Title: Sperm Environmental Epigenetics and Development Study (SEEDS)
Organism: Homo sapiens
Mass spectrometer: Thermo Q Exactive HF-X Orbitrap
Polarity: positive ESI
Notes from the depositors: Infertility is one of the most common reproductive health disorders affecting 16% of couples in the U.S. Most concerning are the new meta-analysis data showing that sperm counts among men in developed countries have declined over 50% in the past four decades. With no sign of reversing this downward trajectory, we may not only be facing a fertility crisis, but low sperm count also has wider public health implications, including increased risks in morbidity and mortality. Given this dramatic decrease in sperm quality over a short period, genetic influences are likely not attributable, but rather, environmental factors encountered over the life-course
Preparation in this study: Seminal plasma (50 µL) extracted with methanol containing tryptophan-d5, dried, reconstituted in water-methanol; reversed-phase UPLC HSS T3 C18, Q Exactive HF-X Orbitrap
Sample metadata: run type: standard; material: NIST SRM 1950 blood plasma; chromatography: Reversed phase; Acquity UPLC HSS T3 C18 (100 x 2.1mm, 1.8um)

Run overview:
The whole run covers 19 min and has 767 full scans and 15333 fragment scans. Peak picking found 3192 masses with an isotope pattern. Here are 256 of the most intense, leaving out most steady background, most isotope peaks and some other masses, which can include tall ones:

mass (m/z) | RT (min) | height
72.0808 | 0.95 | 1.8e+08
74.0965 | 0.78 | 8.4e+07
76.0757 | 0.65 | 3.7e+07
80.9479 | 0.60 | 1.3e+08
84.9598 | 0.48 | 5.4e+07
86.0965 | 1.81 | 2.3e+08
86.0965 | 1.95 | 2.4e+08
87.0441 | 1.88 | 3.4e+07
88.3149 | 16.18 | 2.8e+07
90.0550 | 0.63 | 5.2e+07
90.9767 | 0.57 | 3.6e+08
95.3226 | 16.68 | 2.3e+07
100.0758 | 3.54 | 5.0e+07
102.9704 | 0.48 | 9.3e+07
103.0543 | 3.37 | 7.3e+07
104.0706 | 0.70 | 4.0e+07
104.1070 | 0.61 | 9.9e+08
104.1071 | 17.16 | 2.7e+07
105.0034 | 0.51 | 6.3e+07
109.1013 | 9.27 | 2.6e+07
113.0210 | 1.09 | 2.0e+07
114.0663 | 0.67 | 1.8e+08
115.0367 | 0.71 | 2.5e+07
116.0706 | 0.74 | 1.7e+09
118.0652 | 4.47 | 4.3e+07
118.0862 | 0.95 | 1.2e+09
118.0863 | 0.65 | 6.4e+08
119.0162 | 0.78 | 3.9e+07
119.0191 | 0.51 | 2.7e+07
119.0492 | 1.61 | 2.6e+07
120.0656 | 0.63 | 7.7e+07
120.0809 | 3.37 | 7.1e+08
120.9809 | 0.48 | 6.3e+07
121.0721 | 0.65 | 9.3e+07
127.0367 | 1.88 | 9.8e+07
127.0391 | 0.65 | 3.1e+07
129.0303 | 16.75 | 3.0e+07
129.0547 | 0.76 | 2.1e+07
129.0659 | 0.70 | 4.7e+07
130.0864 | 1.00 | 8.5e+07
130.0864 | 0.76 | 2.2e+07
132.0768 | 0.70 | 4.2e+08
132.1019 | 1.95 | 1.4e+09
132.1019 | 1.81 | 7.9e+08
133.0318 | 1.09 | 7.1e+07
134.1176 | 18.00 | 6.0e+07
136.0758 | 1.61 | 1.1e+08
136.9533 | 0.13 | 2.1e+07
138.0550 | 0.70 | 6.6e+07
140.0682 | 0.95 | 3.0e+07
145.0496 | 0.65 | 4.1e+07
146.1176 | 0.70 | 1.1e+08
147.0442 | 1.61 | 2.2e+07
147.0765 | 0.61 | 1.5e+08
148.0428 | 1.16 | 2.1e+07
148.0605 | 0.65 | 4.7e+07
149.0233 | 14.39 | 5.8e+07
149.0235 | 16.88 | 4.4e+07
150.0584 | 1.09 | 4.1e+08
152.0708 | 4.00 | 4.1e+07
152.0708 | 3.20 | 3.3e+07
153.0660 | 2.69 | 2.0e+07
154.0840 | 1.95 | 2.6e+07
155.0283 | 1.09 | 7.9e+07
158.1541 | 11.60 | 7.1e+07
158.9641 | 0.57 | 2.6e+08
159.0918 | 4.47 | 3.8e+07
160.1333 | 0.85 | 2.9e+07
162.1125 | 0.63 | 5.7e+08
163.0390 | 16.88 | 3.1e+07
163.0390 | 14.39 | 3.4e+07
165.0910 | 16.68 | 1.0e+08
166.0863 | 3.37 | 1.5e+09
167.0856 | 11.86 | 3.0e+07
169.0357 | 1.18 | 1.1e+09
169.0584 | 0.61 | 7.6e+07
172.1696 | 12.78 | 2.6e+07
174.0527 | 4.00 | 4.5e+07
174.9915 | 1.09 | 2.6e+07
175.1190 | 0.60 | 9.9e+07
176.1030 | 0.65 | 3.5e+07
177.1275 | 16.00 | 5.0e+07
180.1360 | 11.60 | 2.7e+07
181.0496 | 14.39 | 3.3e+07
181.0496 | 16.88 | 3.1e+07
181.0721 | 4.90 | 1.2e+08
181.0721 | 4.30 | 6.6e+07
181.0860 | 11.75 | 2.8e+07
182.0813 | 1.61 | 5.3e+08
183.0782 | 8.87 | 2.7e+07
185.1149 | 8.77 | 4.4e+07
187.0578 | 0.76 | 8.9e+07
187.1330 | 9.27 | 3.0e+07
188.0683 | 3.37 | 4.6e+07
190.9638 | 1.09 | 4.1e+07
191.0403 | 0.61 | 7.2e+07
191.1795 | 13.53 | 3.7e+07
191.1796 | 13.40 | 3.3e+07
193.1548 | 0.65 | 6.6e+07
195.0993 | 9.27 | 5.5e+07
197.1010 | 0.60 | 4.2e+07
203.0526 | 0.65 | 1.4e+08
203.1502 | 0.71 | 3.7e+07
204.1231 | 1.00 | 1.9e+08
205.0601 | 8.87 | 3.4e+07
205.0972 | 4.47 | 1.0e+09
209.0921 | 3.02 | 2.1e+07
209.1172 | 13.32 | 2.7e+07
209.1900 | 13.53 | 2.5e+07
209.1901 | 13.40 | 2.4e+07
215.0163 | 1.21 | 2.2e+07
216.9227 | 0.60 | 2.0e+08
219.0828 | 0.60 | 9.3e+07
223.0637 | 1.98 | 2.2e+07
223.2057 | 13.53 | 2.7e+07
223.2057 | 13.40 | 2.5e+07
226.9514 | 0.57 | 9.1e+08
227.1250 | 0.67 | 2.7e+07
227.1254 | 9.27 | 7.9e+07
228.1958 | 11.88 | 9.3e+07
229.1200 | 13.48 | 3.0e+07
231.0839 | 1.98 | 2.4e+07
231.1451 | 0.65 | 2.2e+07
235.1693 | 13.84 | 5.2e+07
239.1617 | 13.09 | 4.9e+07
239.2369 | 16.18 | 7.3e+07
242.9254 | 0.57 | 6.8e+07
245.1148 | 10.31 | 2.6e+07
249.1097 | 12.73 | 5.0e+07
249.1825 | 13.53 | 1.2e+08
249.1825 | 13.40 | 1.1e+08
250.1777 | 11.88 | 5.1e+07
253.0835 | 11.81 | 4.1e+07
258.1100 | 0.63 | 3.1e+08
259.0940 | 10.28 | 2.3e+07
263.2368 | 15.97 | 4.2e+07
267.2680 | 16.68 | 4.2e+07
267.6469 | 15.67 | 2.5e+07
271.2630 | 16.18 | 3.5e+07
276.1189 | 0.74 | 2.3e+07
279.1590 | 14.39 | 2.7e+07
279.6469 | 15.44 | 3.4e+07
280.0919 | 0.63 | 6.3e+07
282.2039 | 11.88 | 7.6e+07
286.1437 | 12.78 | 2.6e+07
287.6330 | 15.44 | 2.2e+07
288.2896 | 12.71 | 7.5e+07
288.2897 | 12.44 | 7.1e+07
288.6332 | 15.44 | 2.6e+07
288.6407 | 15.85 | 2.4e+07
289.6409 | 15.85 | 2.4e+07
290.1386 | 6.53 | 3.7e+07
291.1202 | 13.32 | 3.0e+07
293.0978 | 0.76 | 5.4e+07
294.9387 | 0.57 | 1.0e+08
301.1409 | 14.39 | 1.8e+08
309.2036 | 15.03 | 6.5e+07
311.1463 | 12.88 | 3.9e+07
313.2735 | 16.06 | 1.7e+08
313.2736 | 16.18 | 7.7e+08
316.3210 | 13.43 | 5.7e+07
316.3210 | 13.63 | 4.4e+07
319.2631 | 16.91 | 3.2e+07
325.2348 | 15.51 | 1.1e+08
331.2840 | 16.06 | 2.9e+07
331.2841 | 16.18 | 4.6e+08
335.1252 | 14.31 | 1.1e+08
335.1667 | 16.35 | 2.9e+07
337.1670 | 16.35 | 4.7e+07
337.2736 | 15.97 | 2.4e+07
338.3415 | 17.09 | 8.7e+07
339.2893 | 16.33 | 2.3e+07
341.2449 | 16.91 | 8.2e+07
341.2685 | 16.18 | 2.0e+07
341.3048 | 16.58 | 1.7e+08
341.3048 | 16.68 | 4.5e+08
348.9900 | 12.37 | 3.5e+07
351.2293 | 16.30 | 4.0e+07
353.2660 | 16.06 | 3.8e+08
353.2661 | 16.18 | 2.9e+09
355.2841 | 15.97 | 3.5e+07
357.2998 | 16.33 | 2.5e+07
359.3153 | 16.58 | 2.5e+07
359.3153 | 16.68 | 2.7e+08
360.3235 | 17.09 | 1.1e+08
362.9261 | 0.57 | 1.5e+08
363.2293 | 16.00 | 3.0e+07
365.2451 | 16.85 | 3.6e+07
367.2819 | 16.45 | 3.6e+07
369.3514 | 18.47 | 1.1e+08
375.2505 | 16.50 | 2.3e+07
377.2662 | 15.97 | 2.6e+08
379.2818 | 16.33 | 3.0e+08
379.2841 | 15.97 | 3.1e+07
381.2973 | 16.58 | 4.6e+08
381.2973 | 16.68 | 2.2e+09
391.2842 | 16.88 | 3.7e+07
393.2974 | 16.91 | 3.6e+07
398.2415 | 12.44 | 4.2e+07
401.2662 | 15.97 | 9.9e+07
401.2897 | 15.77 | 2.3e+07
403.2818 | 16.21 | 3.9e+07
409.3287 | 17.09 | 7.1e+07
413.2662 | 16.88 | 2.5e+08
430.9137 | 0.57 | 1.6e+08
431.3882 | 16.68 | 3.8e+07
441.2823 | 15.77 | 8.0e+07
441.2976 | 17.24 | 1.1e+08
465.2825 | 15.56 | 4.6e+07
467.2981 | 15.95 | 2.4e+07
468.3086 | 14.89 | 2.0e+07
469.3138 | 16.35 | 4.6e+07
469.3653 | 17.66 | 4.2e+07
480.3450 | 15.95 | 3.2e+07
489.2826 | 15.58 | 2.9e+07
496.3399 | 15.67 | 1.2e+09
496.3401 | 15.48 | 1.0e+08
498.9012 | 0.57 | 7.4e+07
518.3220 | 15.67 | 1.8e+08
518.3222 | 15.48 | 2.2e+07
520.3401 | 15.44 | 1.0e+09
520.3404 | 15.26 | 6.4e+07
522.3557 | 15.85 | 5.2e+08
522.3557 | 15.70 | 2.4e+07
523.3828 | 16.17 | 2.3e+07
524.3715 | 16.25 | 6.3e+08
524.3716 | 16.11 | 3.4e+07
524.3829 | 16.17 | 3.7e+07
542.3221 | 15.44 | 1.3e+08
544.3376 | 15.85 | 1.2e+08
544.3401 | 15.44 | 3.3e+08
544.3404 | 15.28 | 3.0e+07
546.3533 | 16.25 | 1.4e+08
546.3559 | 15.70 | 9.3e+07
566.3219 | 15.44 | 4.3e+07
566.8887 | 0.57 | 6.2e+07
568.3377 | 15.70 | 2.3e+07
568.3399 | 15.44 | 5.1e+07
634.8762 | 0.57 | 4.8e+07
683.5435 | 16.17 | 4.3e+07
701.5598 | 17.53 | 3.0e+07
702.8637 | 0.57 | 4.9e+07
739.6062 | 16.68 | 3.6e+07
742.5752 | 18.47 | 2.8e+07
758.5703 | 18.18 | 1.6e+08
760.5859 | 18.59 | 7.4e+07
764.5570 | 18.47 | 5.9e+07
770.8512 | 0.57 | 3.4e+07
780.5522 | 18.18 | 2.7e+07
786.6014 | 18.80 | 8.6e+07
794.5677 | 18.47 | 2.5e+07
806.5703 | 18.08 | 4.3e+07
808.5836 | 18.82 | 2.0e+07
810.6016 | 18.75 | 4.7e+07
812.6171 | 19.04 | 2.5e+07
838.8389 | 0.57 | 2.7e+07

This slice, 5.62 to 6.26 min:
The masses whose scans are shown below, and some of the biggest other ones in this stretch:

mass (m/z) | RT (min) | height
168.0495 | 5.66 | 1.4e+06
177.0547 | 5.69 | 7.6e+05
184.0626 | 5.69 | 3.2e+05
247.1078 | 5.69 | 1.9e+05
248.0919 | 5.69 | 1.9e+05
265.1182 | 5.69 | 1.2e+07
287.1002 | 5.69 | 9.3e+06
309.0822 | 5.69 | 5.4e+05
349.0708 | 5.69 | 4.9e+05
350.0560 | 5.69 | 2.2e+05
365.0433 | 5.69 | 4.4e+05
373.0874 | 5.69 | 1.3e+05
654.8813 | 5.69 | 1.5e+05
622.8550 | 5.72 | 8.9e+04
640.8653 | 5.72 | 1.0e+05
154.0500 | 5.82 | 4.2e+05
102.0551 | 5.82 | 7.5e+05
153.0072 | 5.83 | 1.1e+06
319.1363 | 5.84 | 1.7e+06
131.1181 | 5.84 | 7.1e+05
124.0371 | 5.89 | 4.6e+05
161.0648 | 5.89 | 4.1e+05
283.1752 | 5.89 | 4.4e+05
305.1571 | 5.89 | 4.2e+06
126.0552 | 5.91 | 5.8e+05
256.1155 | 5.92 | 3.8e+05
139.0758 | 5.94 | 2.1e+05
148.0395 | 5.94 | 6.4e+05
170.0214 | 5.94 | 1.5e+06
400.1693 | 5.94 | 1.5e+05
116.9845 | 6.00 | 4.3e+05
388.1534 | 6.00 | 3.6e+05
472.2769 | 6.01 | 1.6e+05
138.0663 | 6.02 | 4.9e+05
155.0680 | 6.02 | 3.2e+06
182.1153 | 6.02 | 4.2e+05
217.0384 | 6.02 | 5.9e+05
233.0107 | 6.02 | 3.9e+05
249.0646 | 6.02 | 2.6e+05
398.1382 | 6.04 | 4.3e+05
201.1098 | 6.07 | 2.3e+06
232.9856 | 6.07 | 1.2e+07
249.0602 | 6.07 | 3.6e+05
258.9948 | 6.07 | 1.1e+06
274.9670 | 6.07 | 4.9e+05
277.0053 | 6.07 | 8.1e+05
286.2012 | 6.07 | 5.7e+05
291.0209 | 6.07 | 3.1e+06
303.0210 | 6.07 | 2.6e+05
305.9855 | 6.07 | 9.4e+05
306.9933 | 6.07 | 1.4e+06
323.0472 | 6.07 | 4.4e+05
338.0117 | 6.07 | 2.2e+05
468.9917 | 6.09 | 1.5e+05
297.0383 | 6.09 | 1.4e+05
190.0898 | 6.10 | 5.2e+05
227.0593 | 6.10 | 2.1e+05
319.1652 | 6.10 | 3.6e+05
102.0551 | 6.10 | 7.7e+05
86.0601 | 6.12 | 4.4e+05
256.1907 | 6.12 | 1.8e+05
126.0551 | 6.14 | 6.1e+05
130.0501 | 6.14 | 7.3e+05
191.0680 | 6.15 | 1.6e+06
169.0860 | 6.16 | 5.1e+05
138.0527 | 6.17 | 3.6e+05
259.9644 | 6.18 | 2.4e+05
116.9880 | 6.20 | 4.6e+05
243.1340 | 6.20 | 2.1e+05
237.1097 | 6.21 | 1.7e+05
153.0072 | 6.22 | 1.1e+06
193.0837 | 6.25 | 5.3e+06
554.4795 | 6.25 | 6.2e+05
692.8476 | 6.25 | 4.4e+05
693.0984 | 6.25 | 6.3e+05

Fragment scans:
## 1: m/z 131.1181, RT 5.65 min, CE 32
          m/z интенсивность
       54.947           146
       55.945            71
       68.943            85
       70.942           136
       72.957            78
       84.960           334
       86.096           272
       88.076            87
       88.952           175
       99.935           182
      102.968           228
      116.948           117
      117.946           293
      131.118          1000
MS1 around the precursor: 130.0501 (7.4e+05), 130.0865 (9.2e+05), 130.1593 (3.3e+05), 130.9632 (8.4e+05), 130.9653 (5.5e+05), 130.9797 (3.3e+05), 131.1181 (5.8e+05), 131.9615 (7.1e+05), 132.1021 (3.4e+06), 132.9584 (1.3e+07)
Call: Likely inorganic or metal-containing ion. Confidence 0.80. The spectrum may be mixed.

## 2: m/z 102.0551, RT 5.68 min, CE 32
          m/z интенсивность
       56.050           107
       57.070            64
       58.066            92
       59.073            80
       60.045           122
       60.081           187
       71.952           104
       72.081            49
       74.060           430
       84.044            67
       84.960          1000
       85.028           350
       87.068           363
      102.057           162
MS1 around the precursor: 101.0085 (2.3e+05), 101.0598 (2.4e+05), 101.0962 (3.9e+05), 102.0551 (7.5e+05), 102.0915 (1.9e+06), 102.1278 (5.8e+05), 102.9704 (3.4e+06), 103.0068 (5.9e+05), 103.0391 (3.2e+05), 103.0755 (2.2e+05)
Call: Ion C4H8NO2+, likely [M+H]+ of C4H7NO2; structure open. The spectrum may be mixed.

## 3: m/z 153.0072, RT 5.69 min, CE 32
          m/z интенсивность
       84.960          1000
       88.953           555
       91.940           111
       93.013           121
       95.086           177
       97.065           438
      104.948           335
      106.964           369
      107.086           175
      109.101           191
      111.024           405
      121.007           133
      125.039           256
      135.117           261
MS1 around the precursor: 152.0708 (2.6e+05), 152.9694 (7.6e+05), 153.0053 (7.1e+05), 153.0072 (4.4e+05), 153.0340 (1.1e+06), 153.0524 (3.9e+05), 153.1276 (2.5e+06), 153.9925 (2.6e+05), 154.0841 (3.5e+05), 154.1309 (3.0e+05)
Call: No formula scored well. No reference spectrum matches. The spectrum may be mixed.

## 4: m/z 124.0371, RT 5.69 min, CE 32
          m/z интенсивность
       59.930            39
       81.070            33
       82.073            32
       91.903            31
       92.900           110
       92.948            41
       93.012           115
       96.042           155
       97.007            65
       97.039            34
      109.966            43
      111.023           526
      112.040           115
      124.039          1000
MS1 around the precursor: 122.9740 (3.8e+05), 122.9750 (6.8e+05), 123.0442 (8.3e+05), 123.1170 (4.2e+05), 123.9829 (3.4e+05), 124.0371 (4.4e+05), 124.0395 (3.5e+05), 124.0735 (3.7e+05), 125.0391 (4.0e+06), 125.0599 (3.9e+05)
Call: No formula scored well. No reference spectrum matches. The spectrum may be mixed.

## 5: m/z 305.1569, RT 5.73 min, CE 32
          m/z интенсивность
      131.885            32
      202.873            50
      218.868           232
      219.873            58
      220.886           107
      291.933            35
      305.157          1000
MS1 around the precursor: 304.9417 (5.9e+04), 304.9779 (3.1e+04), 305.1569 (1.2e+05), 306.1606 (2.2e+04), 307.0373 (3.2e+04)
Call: Composition C12H26NaO7+; not identified further. This ion alone may not settle the call.

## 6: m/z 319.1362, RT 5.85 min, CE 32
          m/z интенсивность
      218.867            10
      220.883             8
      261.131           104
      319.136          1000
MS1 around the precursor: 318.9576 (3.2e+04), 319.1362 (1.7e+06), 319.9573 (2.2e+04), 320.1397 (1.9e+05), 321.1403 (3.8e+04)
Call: Composition C12H24NaO8+; not identified further. Confidence 0.97.
Peaks:
261.131 = C10H22NaO6+ (loss of C2H2O2)
319.136 = C12H24NaO8+ (precursor)

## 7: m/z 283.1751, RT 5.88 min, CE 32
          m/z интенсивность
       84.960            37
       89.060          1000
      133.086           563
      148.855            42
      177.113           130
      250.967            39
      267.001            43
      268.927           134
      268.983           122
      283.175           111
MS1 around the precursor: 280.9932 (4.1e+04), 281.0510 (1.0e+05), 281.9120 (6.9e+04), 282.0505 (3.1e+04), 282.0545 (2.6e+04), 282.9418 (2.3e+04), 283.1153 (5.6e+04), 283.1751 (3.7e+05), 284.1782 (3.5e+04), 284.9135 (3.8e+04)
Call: Likely Hexaethylene glycol, OCCOCCOCCOCCOCCOCCO (C12H26O7, [M+H]+). Confidence 0.81. Likely class: Organooxygen compounds.
Candidates for C12H26O7 [M+H]+, with the chance of each:
0.81 Hexaethylene glycol, OCCOCCOCCOCCOCCOCCO
0.19 none of these
Peaks:
89.060 = C4H9O2+ from *CCOCCO
133.086 = C6H13O3+ from *CCOCCOCCO
177.113 = C8H17O4+ from *CCOCCOCCOCCO
283.175 = C12H27O7+ (precursor)

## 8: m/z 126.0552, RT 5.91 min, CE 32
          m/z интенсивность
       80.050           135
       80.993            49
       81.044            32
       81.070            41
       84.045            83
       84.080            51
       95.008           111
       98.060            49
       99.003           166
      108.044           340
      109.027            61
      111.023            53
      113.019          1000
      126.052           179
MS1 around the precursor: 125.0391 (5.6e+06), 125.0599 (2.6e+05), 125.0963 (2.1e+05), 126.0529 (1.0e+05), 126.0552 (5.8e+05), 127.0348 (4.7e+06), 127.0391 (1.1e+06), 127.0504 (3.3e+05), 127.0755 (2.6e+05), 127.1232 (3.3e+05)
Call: Tentative composition C6H8NO2+. Some main peaks are unassigned, so the spectrum may be mixed. The spectrum may be mixed.

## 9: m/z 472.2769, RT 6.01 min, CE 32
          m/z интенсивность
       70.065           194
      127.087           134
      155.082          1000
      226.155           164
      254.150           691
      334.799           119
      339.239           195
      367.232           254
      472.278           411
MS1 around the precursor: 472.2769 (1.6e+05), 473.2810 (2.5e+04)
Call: Ion C21H38N5O7+, likely [M+H]+ of C21H37N5O7; structure open. Confidence 0.98.
Candidates for C21H37N5O7 [M+H]+, with the chance of each:
0.10 CCC(C)C(NC(=O)C(NC(=O)CNC(=O)C1CCCN1)C(C)C)C(=O)NC(CO)C(=O)O (in silico)
0.04 CC(C)CC(NC(=O)C(NC(=O)CNC(=O)C1CCCN1)C(C)C)C(=O)NC(CO)C(=O)O (in silico)
0.86 none of these
Peaks:
70.065 = C4H8N+
127.087 = C6H11N2O+
155.082 = C7H11N2O2+
226.155 = C11H20N3O2+
254.150 = C12H20N3O3+
472.278 = C21H38N5O7+ (precursor)

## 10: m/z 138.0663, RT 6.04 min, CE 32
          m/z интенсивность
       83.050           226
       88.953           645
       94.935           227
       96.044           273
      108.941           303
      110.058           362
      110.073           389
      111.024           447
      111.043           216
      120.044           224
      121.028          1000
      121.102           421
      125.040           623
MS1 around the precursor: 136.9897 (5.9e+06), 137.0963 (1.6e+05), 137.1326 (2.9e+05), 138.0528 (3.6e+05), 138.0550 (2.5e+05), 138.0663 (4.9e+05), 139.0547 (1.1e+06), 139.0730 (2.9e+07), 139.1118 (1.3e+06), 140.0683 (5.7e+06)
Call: Low-mass fragments fit 96.044 C5H6NO+. No formula scored well. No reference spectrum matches. The spectrum may be mixed.

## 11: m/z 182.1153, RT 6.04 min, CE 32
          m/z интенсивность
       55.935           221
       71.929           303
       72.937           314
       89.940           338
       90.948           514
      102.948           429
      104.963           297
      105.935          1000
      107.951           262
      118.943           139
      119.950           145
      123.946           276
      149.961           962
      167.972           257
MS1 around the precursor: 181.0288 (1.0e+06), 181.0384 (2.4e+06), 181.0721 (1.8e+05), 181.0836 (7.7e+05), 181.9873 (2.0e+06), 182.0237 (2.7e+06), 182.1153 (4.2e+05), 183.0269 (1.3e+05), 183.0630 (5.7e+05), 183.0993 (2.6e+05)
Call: Likely inorganic or metal-containing ion. Confidence 0.80. The spectrum may be mixed.

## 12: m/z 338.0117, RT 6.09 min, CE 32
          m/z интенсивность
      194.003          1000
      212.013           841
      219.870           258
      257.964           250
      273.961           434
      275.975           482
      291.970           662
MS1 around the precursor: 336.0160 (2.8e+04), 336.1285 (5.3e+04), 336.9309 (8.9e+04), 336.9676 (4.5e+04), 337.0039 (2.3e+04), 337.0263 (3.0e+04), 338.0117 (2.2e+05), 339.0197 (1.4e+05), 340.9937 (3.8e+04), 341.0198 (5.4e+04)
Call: Precursor loses C2H6O to 291.970. Formula candidates: C9H12N3O7S2+ 0.14. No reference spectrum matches.

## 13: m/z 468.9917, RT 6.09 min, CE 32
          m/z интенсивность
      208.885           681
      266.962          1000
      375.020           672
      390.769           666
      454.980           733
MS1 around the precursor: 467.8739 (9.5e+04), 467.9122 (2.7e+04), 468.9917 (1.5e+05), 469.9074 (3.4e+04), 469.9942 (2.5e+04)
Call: Likely inorganic or metal-containing ion. Confidence 0.65.

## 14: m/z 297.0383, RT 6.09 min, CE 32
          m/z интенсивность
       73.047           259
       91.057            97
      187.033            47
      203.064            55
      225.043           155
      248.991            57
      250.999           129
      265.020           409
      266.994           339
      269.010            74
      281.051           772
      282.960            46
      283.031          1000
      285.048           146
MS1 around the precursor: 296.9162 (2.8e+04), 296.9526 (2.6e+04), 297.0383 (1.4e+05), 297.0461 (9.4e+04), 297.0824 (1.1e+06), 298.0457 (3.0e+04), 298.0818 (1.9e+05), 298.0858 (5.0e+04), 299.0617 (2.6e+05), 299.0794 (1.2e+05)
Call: Likely siloxane background ion. Confidence 0.95. The spectrum may be mixed.

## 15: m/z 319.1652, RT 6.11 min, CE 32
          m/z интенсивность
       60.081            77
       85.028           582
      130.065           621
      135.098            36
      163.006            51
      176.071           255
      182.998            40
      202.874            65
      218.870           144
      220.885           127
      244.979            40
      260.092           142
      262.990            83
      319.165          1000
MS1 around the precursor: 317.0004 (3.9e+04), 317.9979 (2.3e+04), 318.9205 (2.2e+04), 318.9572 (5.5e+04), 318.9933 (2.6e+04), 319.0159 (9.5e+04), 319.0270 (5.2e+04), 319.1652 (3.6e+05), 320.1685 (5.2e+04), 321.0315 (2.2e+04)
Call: Tentatively C[N+](C)(C)CC(CC(=O)[O-])OC(=O)Cc1c[nH]c2ccccc12 (C17H22N2O4, [M+H]+). Confidence 0.62.
Candidates for C17H22N2O4 [M+H]+, with the chance of each:
0.62 C[N+](C)(C)CC(CC(=O)[O-])OC(=O)Cc1c[nH]c2ccccc12
0.38 none of these
Peaks:
60.081 = C3H10N+
85.028 = C4H5O2+
130.065 = C9H8N+
176.071 = C10H10NO2+
260.092 = C14H14NO4+ (loss of C3H9N)
319.165 = C17H23N2O4+ (precursor)

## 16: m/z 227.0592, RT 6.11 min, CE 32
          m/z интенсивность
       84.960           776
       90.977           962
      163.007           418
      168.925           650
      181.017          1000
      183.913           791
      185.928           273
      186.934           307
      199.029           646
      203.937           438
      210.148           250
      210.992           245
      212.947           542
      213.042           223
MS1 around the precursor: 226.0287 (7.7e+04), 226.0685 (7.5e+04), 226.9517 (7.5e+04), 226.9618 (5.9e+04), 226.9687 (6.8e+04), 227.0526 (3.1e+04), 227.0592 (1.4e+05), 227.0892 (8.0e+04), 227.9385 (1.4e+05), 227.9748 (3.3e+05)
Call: Precursor loses C2H4 to 199.029, C2H6O to 181.017. No formula scored well. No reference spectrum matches. The spectrum may be mixed.

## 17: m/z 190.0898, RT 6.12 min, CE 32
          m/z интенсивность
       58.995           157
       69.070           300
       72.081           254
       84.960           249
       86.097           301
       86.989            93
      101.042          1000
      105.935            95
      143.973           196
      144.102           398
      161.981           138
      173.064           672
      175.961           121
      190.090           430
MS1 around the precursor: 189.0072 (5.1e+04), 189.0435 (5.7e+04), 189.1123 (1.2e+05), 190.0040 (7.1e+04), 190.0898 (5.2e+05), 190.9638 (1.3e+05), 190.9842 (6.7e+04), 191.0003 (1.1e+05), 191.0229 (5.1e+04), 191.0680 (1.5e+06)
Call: Composition C8H16NO2S+; not identified further. Confidence 0.93. Likely class: Carboxylic acids and derivatives.
Peaks:
58.995 = C2H3S+
69.070 = C5H9+
72.081 = C4H10N+
86.097 = C5H12N+
86.989 = C3H3OS+
101.042 = C5H9S+ (loss of C3H7NO2)
144.102 = C7H14NO2+ (loss of CH2S)
173.064 = C8H13O2S+ (loss of NH3)
190.090 = C8H16NO2S+ (precursor)

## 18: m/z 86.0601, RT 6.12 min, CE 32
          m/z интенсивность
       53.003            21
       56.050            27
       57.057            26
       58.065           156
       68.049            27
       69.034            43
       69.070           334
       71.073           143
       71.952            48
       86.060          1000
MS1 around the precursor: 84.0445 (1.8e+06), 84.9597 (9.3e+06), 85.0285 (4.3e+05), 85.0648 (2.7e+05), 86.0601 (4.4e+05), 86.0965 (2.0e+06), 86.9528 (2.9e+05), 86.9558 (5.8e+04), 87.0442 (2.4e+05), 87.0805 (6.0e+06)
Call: Composition C4H8NO+; not identified further. Possibly formed in the source. The spectrum may be mixed.

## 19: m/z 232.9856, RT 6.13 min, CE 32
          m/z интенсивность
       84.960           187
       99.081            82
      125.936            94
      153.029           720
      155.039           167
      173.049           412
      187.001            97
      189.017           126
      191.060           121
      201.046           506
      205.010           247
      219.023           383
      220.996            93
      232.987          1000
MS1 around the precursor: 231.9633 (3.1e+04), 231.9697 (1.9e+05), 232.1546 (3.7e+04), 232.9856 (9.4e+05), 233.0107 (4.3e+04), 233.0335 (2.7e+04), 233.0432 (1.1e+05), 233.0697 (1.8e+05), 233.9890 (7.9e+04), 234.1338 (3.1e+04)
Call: Precursor loses SO3 to 153.029. No formula scored well. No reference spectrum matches.

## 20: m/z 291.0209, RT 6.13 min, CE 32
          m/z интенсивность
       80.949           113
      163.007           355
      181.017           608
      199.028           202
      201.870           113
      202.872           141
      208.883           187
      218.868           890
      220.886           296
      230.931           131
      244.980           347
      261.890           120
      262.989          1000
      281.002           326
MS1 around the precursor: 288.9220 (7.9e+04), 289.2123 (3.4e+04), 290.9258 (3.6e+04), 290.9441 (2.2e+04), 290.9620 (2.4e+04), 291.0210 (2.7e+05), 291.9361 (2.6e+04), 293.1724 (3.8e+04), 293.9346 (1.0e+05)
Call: Likely metal adduct ion. A better scan would help confirm this. Confidence 0.72.

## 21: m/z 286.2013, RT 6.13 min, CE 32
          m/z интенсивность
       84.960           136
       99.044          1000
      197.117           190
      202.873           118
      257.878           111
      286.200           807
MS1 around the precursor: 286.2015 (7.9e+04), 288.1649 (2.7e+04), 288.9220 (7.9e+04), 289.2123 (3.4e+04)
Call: Tentative composition C15H28NO4+. Confidence 0.76.
Peaks:
99.044 = C5H7O2+
197.117 = C11H17O3+ (loss of C4H11NO)
286.200 = C15H28NO4+ (precursor)

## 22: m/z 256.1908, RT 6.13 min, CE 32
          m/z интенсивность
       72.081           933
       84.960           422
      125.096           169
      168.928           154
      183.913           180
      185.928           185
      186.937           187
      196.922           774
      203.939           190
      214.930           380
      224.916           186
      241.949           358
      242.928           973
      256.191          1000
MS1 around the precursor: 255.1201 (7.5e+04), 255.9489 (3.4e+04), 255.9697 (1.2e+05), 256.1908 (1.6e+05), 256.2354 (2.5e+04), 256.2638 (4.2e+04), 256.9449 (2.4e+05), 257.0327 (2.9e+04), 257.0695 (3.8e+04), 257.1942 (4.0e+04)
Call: Low-mass fragments fit 125.096 C8H13O+, 72.081 C4H10N+. No formula scored well. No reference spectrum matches. The spectrum may be mixed.

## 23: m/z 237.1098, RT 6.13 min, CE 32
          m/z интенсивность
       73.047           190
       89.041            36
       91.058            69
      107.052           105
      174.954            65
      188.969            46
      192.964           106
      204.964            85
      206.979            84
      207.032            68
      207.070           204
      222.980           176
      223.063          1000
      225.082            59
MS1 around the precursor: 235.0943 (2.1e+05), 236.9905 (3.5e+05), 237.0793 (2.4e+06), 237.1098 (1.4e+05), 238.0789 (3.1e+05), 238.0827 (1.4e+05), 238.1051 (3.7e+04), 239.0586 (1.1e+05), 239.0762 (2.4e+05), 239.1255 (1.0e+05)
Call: Likely siloxane background ion. Confidence 0.95. The spectrum may be mixed.

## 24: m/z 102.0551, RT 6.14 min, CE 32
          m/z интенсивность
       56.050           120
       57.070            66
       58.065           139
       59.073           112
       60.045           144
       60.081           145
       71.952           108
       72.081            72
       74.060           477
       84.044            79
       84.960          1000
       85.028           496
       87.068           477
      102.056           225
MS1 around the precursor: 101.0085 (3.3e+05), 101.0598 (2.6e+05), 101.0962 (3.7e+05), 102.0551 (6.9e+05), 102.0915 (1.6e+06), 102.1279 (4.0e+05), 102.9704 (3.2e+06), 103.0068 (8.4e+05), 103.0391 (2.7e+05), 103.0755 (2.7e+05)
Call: Ion C4H8NO2+, likely [M+H]+ of C4H7NO2; structure open. The spectrum may be mixed.

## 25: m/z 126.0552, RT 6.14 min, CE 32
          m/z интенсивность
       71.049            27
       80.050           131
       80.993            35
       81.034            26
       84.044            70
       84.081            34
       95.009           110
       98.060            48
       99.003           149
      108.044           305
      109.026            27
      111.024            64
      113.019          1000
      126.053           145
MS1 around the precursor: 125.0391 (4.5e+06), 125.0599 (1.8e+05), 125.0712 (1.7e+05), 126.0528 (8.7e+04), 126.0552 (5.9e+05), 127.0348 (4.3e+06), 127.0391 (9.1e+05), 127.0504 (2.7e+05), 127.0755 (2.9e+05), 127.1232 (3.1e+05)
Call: Tentative composition C6H8NO2+. Some main peaks are unassigned, so the spectrum may be mixed.

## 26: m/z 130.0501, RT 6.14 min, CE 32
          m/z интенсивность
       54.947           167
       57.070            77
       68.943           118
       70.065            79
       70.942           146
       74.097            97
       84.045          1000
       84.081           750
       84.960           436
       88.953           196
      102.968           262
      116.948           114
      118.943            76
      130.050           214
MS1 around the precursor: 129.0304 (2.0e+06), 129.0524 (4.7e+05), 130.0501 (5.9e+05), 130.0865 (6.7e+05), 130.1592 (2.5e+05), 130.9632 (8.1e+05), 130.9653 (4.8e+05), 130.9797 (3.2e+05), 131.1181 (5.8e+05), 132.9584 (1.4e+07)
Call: Likely glutamic acid, NC(CCC(=O)O)C(=O)O (C5H9NO4, [M+H-H2O]+). The spectrum may be mixed.

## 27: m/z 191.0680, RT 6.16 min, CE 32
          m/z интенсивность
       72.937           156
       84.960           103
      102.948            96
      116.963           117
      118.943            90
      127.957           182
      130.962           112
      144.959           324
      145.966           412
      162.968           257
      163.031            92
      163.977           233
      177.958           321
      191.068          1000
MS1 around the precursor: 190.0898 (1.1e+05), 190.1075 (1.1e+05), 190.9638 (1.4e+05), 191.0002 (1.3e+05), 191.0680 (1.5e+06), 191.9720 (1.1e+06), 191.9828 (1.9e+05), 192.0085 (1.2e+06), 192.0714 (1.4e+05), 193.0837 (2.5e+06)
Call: Likely inorganic or metal-containing ion. Confidence 0.80.

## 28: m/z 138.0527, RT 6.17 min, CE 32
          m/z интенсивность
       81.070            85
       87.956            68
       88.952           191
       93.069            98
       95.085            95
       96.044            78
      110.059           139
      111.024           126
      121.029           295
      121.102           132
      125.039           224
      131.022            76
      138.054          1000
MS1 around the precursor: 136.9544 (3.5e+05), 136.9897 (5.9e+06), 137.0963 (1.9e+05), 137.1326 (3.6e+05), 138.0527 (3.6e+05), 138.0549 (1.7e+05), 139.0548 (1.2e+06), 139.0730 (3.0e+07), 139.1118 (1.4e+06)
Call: No formula scored well. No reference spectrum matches. The spectrum may be mixed.

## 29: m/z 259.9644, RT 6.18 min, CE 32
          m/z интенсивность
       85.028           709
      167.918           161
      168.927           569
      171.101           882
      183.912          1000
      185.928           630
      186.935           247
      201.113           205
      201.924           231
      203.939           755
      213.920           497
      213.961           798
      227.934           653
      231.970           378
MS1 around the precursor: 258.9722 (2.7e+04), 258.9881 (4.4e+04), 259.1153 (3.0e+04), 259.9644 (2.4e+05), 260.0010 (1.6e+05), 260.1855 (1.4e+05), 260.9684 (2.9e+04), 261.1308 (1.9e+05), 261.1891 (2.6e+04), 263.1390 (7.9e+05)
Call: Precursor loses CO to 231.970. No formula scored well. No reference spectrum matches. The spectrum may be mixed.

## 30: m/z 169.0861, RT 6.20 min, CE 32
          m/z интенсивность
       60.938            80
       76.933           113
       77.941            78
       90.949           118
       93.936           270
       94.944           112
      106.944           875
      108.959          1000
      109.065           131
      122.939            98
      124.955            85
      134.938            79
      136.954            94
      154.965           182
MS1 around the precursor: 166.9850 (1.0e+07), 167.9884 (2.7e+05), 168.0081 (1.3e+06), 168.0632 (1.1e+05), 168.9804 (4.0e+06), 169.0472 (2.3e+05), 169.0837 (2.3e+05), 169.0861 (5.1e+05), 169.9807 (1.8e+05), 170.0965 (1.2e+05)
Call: Tentative composition C9H13O3+. A better scan would help confirm this. Some main peaks are unassigned, so the spectrum may be mixed. The spectrum may be mixed.

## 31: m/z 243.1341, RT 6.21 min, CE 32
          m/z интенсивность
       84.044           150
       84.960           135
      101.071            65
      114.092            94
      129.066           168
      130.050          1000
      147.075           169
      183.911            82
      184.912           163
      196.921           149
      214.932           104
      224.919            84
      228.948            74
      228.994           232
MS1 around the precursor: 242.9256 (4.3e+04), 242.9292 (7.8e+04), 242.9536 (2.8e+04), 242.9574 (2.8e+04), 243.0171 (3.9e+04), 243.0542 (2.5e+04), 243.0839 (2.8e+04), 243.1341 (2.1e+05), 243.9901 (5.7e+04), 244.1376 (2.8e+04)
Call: Ion C11H19N2O4+, likely [M+H]+ of C11H18N2O4; structure open. Confidence 0.85. Likely class: Carboxylic acids and derivatives. The spectrum may be mixed.
Peaks:
84.044 = C4H6NO+
101.071 = C4H9N2O+
114.092 = C6H12NO+
129.066 = C5H9N2O2+
130.050 = C5H8NO3+

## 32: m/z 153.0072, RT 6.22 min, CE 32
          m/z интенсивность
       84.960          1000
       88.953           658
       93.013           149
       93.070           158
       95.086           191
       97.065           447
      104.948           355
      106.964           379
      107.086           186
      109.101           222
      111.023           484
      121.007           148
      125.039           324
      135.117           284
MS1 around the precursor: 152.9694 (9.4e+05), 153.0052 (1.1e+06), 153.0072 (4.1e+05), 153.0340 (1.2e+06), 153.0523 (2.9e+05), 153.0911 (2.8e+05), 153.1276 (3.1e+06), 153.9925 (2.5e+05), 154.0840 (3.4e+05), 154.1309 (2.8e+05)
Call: No formula scored well. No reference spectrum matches. The spectrum may be mixed.

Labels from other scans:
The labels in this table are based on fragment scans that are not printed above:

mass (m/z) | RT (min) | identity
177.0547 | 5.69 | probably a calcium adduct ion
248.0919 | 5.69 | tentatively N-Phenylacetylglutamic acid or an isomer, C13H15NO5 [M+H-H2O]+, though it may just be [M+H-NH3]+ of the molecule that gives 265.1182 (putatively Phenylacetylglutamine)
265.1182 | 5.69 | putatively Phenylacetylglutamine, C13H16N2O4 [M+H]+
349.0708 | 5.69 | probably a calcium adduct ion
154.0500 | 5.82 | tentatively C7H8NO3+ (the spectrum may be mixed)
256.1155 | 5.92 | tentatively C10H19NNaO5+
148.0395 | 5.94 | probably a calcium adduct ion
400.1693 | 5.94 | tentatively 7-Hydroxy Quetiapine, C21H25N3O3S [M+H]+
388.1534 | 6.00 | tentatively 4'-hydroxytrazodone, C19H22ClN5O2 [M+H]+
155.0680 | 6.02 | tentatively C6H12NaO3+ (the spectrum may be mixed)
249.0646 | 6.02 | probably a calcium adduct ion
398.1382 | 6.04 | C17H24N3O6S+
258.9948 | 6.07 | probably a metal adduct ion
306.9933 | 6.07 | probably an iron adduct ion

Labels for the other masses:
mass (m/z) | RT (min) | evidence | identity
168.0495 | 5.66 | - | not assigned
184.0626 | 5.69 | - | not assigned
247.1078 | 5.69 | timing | probably [M+H-H2O]+ of the molecule that gives 265.1182 (putatively Phenylacetylglutamine)
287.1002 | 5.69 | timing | probably [M+Na]+ of the molecule that gives 265.1182 (putatively Phenylacetylglutamine)
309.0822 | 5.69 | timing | probably [M+2Na-H]+ of the molecule that gives 265.1182 (putatively Phenylacetylglutamine)
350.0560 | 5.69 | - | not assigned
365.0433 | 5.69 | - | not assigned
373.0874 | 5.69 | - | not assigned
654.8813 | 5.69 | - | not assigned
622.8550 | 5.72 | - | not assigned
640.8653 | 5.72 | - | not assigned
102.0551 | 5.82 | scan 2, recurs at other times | probably C4H7NO2 [M+H]+ (the spectrum may be mixed) (perhaps background, or a peak's tail)
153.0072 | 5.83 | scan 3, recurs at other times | not assigned (perhaps background, or a peak's tail)
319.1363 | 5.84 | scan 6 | C12H24NaO8+
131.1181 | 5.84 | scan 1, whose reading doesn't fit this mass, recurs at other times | not assigned (perhaps background, or a peak's tail)
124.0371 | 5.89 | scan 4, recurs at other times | not assigned (perhaps background, or a peak's tail)
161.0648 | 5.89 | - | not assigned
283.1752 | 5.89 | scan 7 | likely Hexaethylene glycol, C12H26O7 [M+H]+, usually a lab contaminant
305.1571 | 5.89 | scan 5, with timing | probably [M+Na]+ of the molecule that gives 283.1752 (likely Hexaethylene glycol), usually a lab contaminant
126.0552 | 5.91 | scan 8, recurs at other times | tentatively C6H8NO2+ (the spectrum may be mixed) (perhaps background, or a peak's tail)
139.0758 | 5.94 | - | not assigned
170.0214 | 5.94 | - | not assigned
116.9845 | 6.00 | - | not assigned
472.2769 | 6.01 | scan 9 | probably C21H37N5O7 [M+H]+
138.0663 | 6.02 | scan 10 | not assigned
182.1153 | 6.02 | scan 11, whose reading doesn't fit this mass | not assigned
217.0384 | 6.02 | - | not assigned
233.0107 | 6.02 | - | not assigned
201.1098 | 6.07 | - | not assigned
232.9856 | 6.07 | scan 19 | not assigned
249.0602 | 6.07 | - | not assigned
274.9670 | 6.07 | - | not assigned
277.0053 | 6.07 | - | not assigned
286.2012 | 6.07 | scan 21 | tentatively C15H28NO4+
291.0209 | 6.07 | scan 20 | probably a metal adduct ion
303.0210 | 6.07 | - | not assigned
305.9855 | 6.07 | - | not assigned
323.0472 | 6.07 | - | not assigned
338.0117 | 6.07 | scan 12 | not assigned
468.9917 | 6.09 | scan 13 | probably an inorganic or metal-containing ion
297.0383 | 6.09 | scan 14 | probably a siloxane background ion
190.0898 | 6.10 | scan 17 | C8H16NO2S+
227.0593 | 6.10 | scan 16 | not assigned
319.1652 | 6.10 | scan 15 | tentatively C[N+](C)(C)CC(CC(=O)[O-])OC(=O)Cc1c[nH]c2ccccc12, C17H22N2O4 [M+H]+
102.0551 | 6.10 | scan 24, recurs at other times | probably C4H7NO2 [M+H]+ (the spectrum may be mixed) (perhaps background, or a peak's tail)
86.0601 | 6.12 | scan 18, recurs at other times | probably C4H8NO+ (the spectrum may be mixed) (perhaps background, or a peak's tail)
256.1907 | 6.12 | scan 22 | not assigned
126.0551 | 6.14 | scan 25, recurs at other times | tentatively C6H8NO2+ (the spectrum may be mixed) (perhaps background, or a peak's tail)
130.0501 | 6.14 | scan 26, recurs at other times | likely glutamic acid, C5H9NO4 [M+H-H2O]+ (the spectrum may be mixed) (perhaps background, or a peak's tail)
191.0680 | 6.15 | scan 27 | probably an inorganic or metal-containing ion
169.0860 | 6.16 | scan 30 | tentatively C9H13O3+ (the spectrum may be mixed)
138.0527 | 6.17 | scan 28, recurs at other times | not assigned (perhaps background, or a peak's tail)
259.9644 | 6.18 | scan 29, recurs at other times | not assigned (perhaps background, or a peak's tail)
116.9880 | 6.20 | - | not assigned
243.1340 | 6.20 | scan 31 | probably C11H18N2O4 [M+H]+ (the spectrum may be mixed)
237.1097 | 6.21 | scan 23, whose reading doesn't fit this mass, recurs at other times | not assigned (perhaps background, or a peak's tail)
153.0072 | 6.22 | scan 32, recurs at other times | not assigned (perhaps background, or a peak's tail)
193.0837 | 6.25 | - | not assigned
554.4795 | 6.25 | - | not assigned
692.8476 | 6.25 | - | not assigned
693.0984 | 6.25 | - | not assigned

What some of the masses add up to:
- At 5.69 min, 4 masses probably come from one molecule, putatively Phenylacetylglutamine (C13H16N2O4): 265.1182 [M+H]+, 287.1002 [M+Na]+, 247.1078 [M+H-H2O]+ and 309.0822 [M+2Na-H]+.
- At 5.89 min, 2 masses probably come from one molecule, likely Hexaethylene glycol (C12H26O7), usually a lab contaminant: 283.1752 [M+H]+ and 305.1571 [M+Na]+.